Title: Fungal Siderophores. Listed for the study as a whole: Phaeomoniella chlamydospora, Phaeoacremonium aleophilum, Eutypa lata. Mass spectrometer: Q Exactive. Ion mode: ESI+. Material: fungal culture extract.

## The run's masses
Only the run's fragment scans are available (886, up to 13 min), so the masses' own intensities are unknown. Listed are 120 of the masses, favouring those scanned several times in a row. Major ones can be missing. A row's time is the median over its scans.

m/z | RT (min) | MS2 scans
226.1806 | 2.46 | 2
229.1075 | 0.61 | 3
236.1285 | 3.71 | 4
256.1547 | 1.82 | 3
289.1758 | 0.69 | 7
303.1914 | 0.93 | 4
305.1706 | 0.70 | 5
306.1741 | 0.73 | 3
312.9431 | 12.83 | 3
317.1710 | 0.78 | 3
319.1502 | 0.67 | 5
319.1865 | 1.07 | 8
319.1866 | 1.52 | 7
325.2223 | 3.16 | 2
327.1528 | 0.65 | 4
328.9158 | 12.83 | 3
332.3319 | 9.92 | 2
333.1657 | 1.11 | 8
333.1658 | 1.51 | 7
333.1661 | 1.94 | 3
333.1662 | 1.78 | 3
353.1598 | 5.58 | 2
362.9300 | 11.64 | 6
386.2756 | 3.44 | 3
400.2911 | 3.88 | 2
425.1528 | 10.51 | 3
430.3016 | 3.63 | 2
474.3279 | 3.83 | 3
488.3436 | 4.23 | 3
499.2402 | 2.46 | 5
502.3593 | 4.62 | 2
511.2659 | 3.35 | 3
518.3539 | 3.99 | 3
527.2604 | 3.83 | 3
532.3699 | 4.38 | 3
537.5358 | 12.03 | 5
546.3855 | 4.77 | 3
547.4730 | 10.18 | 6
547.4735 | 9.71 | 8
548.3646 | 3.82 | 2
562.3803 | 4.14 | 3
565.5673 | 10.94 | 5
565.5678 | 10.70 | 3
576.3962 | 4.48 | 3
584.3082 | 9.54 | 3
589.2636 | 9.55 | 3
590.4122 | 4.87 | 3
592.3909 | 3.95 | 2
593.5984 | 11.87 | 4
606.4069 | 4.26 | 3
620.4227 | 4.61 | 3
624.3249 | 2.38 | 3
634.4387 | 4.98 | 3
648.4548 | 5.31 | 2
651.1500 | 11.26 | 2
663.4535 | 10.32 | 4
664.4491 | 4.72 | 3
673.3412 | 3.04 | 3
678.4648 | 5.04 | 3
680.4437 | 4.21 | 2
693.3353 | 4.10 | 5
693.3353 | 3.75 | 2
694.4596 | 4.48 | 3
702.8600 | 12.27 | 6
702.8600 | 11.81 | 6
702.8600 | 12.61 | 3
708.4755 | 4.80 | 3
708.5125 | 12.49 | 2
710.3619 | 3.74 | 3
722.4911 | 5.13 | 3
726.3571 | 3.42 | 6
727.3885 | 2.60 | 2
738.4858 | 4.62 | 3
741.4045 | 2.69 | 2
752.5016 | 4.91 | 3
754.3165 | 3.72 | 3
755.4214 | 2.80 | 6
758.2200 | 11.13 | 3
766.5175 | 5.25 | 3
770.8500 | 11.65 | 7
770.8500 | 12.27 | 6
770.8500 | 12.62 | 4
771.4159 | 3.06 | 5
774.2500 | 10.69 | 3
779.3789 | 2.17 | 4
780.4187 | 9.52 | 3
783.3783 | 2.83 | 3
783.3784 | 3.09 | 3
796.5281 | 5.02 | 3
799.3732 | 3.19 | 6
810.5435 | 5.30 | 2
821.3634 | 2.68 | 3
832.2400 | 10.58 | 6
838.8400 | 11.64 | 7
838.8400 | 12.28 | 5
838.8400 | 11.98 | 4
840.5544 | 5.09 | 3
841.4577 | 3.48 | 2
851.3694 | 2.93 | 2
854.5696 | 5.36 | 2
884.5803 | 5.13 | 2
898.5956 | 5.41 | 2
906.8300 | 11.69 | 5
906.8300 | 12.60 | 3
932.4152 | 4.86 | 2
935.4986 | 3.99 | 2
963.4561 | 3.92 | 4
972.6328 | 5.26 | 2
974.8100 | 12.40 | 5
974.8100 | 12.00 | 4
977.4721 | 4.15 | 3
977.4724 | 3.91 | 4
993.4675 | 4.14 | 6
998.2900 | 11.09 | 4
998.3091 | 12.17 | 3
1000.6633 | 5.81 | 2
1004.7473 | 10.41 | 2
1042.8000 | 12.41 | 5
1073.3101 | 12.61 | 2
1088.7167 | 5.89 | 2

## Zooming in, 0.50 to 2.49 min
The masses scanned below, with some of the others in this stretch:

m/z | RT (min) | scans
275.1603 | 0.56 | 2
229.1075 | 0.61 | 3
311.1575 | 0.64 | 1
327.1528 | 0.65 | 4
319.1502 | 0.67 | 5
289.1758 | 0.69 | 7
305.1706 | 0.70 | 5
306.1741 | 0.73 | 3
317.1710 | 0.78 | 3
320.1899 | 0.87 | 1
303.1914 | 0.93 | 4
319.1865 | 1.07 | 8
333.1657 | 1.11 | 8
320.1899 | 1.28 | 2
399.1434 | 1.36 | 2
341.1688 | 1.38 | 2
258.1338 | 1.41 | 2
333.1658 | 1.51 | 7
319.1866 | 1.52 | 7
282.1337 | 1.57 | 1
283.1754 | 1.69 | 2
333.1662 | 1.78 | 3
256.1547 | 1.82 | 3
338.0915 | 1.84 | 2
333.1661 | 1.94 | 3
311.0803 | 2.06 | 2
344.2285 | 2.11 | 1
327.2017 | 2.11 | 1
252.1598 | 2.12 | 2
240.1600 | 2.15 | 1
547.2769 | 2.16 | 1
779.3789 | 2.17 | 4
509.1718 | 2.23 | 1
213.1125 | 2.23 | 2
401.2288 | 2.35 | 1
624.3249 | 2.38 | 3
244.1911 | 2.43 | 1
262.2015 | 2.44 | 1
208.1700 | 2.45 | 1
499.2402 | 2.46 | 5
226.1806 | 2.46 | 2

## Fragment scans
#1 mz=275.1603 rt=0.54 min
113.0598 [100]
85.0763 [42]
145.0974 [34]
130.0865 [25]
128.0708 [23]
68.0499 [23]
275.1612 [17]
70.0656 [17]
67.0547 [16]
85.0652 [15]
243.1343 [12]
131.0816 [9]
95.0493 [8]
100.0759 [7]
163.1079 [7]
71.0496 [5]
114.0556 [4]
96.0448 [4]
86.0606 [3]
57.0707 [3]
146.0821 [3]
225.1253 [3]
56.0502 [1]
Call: C12H23N2O5+; most likely C12H22N2O5 as [M+H]+. No structure assigned. Confidence 0.98. Class: Carboxylic acids and derivatives.
Chance of each structure for C12H22N2O5 [M+H]+: COC(=O)C(N)CCCN(O)C(=O)C=C(C)CCO (in silico) (0.19); other (0.81)
Peak assignments: 67.0547 = C5H7+; 68.0499 = C4H6N+; 70.0656 = C4H8N+; 71.0496 = C4H7O+; 85.0652 = C5H9O+; 85.0763 = C4H9N2+; 95.0493 = C6H7O+; 100.0759 = C5H10NO+; 113.0598 = C6H9O2+; 128.0708 = C6H10NO2+; 130.0865 = C6H12NO2+; 131.0816 = C5H11N2O2+; 145.0974 = C6H13N2O2+; 163.1079 = C6H15N2O3+; 243.1343 = C11H19N2O4+ (CH4O lost); 275.1612 = C12H23N2O5+ precursor

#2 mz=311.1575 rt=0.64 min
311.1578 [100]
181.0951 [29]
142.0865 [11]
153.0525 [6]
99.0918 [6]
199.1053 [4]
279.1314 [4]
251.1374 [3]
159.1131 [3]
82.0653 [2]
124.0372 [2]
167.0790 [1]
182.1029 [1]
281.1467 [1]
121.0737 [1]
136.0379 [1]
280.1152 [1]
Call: C13H24N2NaO5+; most likely C13H24N2O5 as [M+Na]+. No structure assigned. This ion alone may not settle the call. Confidence 0.83.
Peak assignments: 82.0653 = C5H8N+; 99.0918 = C5H11N2+; 124.0372 = C4H7NNaO2+; 142.0865 = C7H12NO2+; 153.0525 = C6H10NaO3+; 181.0951 = C7H14N2NaO2+; 199.1053 = C7H16N2NaO3+; 251.1374 = C11H20N2NaO3+ (C2H4O2 lost); 279.1314 = C12H20N2NaO4+ (CH4O lost); 311.1578 = C13H24N2NaO5+ precursor

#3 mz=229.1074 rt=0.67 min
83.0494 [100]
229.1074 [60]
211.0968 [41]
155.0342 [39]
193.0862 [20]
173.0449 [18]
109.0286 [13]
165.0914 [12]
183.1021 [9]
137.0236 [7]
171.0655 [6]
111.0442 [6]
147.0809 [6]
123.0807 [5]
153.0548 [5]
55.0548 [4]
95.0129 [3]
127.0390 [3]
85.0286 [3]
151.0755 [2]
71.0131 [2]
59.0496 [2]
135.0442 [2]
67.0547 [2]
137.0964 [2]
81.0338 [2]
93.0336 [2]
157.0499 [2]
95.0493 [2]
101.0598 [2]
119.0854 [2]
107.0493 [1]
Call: C11H17O5+; most likely C11H16O5 as [M+H]+. No structure assigned. Confidence 1.00.
Chance of each structure for C11H16O5 [M+H]+: CC1(C)CC(=O)C2=C(CC(O)C(O)C2O)O1 (in silico) (0.09); CC1(C)CC(=O)C2=C(O1)C(O)C(O)C(O)C2 (in silico) (0.03); other (0.88)
Peak assignments: 83.0494 = C5H7O+; 109.0286 = C6H5O2+; 111.0442 = C6H7O2+; 123.0807 = C8H11O+; 147.0809 = C10H11O+; 153.0548 = C8H9O3+ (C3H8O2 lost); 155.0342 = C7H7O4+ (C4H10O lost); 165.0914 = C10H13O2+ (CH2O2 + H2O lost); 171.0655 = C8H11O4+ (C3H6O lost); 173.0449 = C7H9O5+ (C4H8 lost); 183.1021 = C10H15O3+ (CH2O2 lost); 193.0862 = C11H13O3+ (2 H2O lost); 211.0968 = C11H15O4+ (H2O lost); 229.1074 = C11H17O5+ precursor

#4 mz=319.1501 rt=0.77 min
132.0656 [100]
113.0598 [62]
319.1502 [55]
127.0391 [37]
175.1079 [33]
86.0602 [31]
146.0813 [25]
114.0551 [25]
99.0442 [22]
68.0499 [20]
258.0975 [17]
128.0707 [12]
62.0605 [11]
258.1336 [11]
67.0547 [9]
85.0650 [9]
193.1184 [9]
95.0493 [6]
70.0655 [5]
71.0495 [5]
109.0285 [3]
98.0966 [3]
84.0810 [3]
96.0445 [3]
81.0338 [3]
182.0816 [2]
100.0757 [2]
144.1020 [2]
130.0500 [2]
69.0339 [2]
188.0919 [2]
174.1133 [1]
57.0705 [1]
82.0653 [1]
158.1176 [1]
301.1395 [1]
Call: C13H23N2O7+; most likely C13H22N2O7 as [M+H]+. No structure assigned. Confidence 0.75.
Chance of each structure for C13H22N2O7 [M+H]+: CC(=CC(=O)N(O)CCCC(C(=O)O)[N+](C)(C)[O-])CC(=O)O (in silico) (0.18); other (0.82)
Peak assignments: 62.0605 = C2H8NO+; 67.0547 = C5H7+; 68.0499 = C4H6N+; 70.0655 = C4H8N+; 71.0495 = C4H7O+; 85.0650 = C5H9O+; 86.0602 = C4H8NO+; 95.0493 = C6H7O+; 99.0442 = C5H7O2+; 113.0598 = C6H9O2+; 114.0551 = C5H8NO2+; 127.0391 = C6H7O3+; 128.0707 = C6H10NO2+; 132.0656 = C5H10NO3+; 146.0813 = C6H12NO3+; 175.1079 = C7H15N2O3+; 193.1184 = C7H17N2O4+; 258.0975 = C11H16NO6+ (C2H7NO lost); 258.1336 = C12H20NO5+ (CH3NO2 lost); 319.1502 = C13H23N2O7+ precursor

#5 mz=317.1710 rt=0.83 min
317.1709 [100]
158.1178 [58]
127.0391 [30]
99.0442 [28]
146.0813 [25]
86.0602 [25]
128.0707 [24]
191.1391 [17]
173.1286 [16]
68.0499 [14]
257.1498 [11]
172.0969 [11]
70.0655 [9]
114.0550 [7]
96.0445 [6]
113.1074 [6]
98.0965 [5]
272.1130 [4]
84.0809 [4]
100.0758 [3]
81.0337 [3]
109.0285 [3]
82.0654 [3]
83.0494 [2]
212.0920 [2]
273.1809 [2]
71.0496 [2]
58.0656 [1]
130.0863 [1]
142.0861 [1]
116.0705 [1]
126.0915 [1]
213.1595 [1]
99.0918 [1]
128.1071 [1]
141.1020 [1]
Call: C14H25N2O6+; most likely C14H24N2O6 as [M+H]+. No structure assigned. Confidence 0.96.
Peak assignments: 68.0499 = C4H6N+; 70.0655 = C4H8N+; 81.0337 = C5H5O+; 82.0654 = C5H8N+; 84.0809 = C5H10N+; 86.0602 = C4H8NO+; 96.0445 = C5H6NO+; 98.0965 = C6H12N+; 99.0442 = C5H7O2+; 100.0758 = C5H10NO+; 109.0285 = C6H5O2+; 113.1074 = C6H13N2+; 114.0550 = C5H8NO2+; 127.0391 = C6H7O3+; 128.0707 = C6H10NO2+; 146.0813 = C6H12NO3+; 158.1178 = C8H16NO2+; 172.0969 = C8H14NO3+; 173.1286 = C8H17N2O2+; 191.1391 = C8H19N2O3+; 257.1498 = C12H21N2O4+ (C2H4O2 lost); 272.1130 = C12H18NO6+ (C2H7N lost); 317.1709 = C14H25N2O6+ precursor

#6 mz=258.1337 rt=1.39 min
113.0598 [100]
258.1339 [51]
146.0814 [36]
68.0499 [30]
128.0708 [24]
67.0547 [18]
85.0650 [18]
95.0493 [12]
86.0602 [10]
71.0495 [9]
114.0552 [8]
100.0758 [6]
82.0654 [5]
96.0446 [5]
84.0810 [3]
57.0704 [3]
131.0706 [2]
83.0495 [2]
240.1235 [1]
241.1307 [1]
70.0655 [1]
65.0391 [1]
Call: The ion is C12H20NO5+. Confidence 0.98.
Peak assignments: 67.0547 = C5H7+; 68.0499 = C4H6N+; 71.0495 = C4H7O+; 82.0654 = C5H8N+; 85.0650 = C5H9O+; 86.0602 = C4H8NO+; 95.0493 = C6H7O+; 96.0446 = C5H6NO+; 100.0758 = C5H10NO+; 113.0598 = C6H9O2+; 114.0552 = C5H8NO2+; 128.0708 = C6H10NO2+; 146.0814 = C6H12NO3+; 258.1339 = C12H20NO5+ precursor

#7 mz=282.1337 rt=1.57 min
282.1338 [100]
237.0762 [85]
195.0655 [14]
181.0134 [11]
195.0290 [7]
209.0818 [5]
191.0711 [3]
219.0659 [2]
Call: The ion is C14H20NO5+. Confidence 0.99.
Peak assignments: 181.0134 = C8H5O5+; 191.0711 = C11H11O3+ (C3H9NO2 lost); 195.0290 = C9H7O5+ (C5H13N lost); 195.0655 = C10H11O4+ (C4H9NO lost); 209.0818 = C11H13O4+ (C3H7NO lost); 237.0762 = C12H13O5+ (C2H7N lost); 282.1338 = C14H20NO5+ precursor

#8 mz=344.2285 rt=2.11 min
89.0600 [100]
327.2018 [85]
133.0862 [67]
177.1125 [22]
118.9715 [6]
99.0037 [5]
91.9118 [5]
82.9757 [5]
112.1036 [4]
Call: [M+NH4]+ of C14H30O8: heptaethylene glycol, OCCOCCOCCOCCOCCOCCOCCO. Confidence 0.94. Class: Organooxygen compounds.
Chance of each structure for C14H30O8 [M+NH4]+: heptaethylene glycol, OCCOCCOCCOCCOCCOCCOCCO (0.94); other (0.06)
Peak assignments: 89.0600 = C4H9O2+; 133.0862 = C6H13O3+; 177.1125 = C8H17O4+; 327.2018 = C14H31O8+ (NH3 lost)

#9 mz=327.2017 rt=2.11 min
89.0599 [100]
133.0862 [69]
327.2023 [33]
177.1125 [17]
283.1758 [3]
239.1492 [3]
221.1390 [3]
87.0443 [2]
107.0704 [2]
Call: Appears at about the same time as scan 8, and together they fit one molecule, C14H30O8, as [M+NH4]+ there and [M+H]+ here. So this ion is probably C14H31O8+.
Peak assignments: 89.0599 = C4H9O2+; 133.0862 = C6H13O3+; 177.1125 = C8H17O4+; 327.2023 = C14H31O8+ precursor

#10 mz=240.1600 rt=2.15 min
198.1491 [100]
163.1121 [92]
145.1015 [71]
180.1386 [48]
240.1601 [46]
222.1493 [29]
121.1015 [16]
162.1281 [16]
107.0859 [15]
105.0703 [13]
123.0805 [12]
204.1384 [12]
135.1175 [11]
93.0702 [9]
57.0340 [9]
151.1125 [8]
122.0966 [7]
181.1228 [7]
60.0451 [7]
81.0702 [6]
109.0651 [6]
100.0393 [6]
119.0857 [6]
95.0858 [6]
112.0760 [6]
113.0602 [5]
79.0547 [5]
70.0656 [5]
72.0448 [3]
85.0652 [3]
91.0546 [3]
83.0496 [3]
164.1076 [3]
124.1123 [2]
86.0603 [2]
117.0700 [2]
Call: C13H22NO3+; most likely C13H21NO3 as [M+H]+. No structure assigned. Confidence 0.84.
Chance of each structure for C13H21NO3 [M+H]+: 3-acetamidoundeca-5,7-dienoic acid, CCCC=CC=CCC(CC(=O)O)NC(C)=O (0.11); other (0.89)
Peak assignments: 57.0340 = C3H5O+; 60.0451 = C2H6NO+; 70.0656 = C4H8N+; 79.0547 = C6H7+; 81.0702 = C6H9+; 93.0702 = C7H9+; 95.0858 = C7H11+; 100.0393 = C4H6NO2+; 105.0703 = C8H9+; 107.0859 = C8H11+; 109.0651 = C7H9O+; 112.0760 = C6H10NO+; 113.0602 = C6H9O2+; 119.0857 = C9H11+; 121.1015 = C9H13+; 122.0966 = C8H12N+; 123.0805 = C8H11O+; 135.1175 = C10H15+; 145.1015 = C11H13+; 151.1125 = C10H15O+ (C3H7NO2 lost); 162.1281 = C11H16N+ (C2H6O3 lost); 163.1121 = C11H15O+ (C2H7NO2 lost); 180.1386 = C11H18NO+ (C2H4O2 lost); 181.1228 = C11H17O2+ (C2H5NO lost); 198.1491 = C11H20NO2+ (C2H2O lost); 204.1384 = C13H18NO+ (2 H2O lost); 222.1493 = C13H20NO2+ (H2O lost); 240.1601 = C13H22NO3+ precursor

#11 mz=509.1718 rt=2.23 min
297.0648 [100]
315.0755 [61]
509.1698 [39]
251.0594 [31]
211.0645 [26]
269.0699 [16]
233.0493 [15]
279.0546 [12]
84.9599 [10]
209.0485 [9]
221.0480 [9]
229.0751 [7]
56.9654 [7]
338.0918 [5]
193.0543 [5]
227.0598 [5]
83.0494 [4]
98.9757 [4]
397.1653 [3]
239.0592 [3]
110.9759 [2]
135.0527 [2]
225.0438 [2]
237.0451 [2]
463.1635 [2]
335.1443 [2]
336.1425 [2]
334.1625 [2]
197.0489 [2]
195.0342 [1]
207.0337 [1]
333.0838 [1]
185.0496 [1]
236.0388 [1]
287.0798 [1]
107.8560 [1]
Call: Tentative formulas, best first: C27H29N2O6S+, score 0.14.

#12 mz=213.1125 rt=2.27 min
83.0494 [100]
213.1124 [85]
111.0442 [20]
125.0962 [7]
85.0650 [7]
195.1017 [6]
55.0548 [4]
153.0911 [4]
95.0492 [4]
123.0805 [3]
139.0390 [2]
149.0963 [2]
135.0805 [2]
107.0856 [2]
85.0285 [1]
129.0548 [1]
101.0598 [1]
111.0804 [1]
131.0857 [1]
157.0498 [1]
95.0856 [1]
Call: C11H17O4+; most likely C11H16O4 as [M+H]+. No structure assigned. Confidence 0.76.
Chance of each structure for C11H16O4 [M+H]+: CC(C)=CC(=O)C1CC(O)C2OC2C1O (0.24); other (0.76)
Peak assignments: 55.0548 = C4H7+; 83.0494 = C5H7O+; 85.0650 = C5H9O+; 111.0442 = C6H7O2+; 125.0962 = C8H13O+ (C3H4O3 lost); 153.0911 = C9H13O2+ (C2H4O2 lost); 195.1017 = C11H15O3+ (H2O lost); 213.1124 = C11H17O4+ precursor

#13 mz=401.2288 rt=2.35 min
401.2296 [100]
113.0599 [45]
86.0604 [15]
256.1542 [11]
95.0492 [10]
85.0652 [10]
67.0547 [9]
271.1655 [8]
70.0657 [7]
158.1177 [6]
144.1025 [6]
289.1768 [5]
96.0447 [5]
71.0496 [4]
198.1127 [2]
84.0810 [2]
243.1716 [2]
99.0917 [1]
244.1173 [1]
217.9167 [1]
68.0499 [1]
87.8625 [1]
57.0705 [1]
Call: Small ions: 86.0604 C4H8NO+, 84.0810 C5H10N+, 70.0657 C4H8N+, 67.0547 C5H7+. Tentative formulas, best first: C19H33N2O7+, score 0.15.

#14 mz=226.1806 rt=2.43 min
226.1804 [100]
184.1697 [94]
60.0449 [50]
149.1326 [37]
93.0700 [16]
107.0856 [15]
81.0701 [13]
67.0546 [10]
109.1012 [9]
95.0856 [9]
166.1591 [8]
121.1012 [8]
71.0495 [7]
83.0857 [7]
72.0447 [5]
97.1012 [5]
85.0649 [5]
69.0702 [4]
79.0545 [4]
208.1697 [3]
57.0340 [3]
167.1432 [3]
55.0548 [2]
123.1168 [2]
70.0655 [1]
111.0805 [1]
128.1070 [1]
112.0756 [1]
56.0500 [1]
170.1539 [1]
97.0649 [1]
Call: The ion is C13H24NO2+. Confidence 1.00.
Peak assignments: 60.0449 = C2H6NO+; 67.0546 = C5H7+; 69.0702 = C5H9+; 71.0495 = C4H7O+; 72.0447 = C3H6NO+; 79.0545 = C6H7+; 81.0701 = C6H9+; 83.0857 = C6H11+; 85.0649 = C5H9O+; 93.0700 = C7H9+; 95.0856 = C7H11+; 97.1012 = C7H13+; 107.0856 = C8H11+; 109.1012 = C8H13+; 121.1012 = C9H13+; 149.1326 = C11H17+ (C2H7NO2 lost); 166.1591 = C11H20N+ (C2H4O2 lost); 184.1697 = C11H22NO+ (C2H2O lost); 226.1804 = C13H24NO2+ precursor

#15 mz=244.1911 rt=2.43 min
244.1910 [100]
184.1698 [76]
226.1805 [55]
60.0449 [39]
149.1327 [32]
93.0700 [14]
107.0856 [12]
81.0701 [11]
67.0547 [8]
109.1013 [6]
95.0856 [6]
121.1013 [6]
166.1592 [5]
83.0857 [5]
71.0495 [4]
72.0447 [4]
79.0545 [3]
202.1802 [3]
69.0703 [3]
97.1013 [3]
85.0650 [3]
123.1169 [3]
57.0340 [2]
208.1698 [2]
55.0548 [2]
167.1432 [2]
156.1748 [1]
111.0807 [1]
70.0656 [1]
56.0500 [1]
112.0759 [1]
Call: The ion is C13H26NO3+. Confidence 0.99.
Peak assignments: 60.0449 = C2H6NO+; 67.0547 = C5H7+; 69.0703 = C5H9+; 71.0495 = C4H7O+; 72.0447 = C3H6NO+; 79.0545 = C6H7+; 81.0701 = C6H9+; 83.0857 = C6H11+; 93.0700 = C7H9+; 95.0856 = C7H11+; 97.1013 = C7H13+; 107.0856 = C8H11+; 109.1013 = C8H13+; 121.1013 = C9H13+; 149.1327 = C11H17+; 166.1592 = C11H20N+ (C2H6O3 lost); 184.1698 = C11H22NO+ (C2H4O2 lost); 202.1802 = C11H24NO2+ (C2H2O lost); 226.1805 = C13H24NO2+ (H2O lost); 244.1910 = C13H26NO3+ precursor

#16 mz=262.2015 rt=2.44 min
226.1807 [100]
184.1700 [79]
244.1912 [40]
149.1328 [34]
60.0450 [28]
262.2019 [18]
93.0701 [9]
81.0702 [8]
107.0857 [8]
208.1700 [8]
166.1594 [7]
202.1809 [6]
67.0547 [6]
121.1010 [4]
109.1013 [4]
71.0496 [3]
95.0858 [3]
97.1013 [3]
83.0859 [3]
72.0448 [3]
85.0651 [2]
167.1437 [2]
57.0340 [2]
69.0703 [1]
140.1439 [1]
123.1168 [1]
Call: C13H28NO4+; most likely C13H27NO4 as [M+H]+. No structure assigned. Confidence 0.97.
Peak assignments: 60.0450 = C2H6NO+; 67.0547 = C5H7+; 81.0702 = C6H9+; 93.0701 = C7H9+; 107.0857 = C8H11+; 121.1010 = C9H13+; 149.1328 = C11H17+; 166.1594 = C11H20N+; 184.1700 = C11H22NO+ (C2H6O3 lost); 202.1809 = C11H24NO2+ (C2H4O2 lost); 208.1700 = C13H22NO+ (3 H2O lost); 226.1807 = C13H24NO2+ (2 H2O lost); 244.1912 = C13H26NO3+ (H2O lost); 262.2019 = C13H28NO4+ precursor

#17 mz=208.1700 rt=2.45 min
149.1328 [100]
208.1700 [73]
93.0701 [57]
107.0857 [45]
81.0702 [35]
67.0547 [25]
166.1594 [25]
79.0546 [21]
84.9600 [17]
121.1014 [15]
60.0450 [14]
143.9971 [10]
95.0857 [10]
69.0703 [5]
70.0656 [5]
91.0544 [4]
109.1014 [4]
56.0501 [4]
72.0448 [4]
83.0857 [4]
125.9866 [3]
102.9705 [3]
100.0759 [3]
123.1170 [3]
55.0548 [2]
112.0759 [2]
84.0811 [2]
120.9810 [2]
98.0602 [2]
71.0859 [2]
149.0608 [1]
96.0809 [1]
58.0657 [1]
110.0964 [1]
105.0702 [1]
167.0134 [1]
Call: The ion is C13H22NO+. Confidence 0.98.
Peak assignments: 56.0501 = C3H6N+; 60.0450 = C2H6NO+; 67.0547 = C5H7+; 69.0703 = C5H9+; 70.0656 = C4H8N+; 72.0448 = C3H6NO+; 79.0546 = C6H7+; 81.0702 = C6H9+; 91.0544 = C7H7+; 93.0701 = C7H9+; 95.0857 = C7H11+; 107.0857 = C8H11+; 109.1014 = C8H13+ (C5H9NO lost); 121.1014 = C9H13+ (C4H9NO lost); 149.1328 = C11H17+ (C2H5NO lost); 166.1594 = C11H20N+ (C2H2O lost); 208.1700 = C13H22NO+ precursor

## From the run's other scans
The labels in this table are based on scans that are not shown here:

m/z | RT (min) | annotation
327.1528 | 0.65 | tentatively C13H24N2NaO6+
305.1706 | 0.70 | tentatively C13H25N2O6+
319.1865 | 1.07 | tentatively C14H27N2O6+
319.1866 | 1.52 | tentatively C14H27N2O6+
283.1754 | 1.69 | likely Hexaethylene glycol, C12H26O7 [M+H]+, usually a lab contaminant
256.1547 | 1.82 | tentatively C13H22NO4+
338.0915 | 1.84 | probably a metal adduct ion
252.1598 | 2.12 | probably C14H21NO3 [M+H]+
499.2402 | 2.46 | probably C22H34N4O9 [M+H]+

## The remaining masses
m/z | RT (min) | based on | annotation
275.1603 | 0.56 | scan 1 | probably C12H22N2O5 [M+H]+
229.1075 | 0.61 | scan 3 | probably C11H16O5 [M+H]+
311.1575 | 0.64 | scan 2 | probably C13H24N2O5 [M+Na]+
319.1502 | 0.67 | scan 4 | probably C13H22N2O7 [M+H]+
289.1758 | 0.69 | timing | probably [M+H]+ of the molecule that gives 311.1575 (C13H24N2O5)
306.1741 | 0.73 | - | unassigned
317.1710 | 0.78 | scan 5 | probably C14H24N2O6 [M+H]+
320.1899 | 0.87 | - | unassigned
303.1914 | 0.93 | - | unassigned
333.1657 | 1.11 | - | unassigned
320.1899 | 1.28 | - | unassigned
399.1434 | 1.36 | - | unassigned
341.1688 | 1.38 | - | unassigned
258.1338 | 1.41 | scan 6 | C12H20NO5+
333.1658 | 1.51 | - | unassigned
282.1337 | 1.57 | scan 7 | C14H20NO5+
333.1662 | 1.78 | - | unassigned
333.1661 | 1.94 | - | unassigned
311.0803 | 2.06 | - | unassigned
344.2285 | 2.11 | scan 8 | heptaethylene glycol, C14H30O8 [M+NH4]+, usually a lab contaminant
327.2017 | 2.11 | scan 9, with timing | probably [M+H]+ of the molecule that gives 344.2285 (heptaethylene glycol), usually a lab contaminant
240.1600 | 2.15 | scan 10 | probably C13H21NO3 [M+H]+
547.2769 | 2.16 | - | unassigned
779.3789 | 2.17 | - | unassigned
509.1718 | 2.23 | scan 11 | unassigned
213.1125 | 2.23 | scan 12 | probably C11H16O4 [M+H]+
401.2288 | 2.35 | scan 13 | unassigned
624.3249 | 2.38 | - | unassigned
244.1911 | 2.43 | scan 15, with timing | probably [M+H-H2O]+ of the molecule that gives 262.2015 (C13H27NO4)
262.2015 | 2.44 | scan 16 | probably C13H27NO4 [M+H]+
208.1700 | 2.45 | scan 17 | C13H22NO+
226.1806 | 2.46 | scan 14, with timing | probably [M+H-2H2O]+ of the molecule that gives 262.2015 (C13H27NO4)

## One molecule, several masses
- At 0.64 min, 2 masses probably come from one molecule, C13H24N2O5: 311.1575 [M+Na]+ and 289.1758 [M+H]+.
- At 2.11 min, 2 masses probably come from one molecule, heptaethylene glycol (C14H30O8), usually a lab contaminant: 344.2285 [M+NH4]+ and 327.2017 [M+H]+.
- At 2.44 min, 3 masses probably come from one molecule, C13H27NO4: 262.2015 [M+H]+, 244.1911 [M+H-H2O]+ and 226.1806 [M+H-2H2O]+.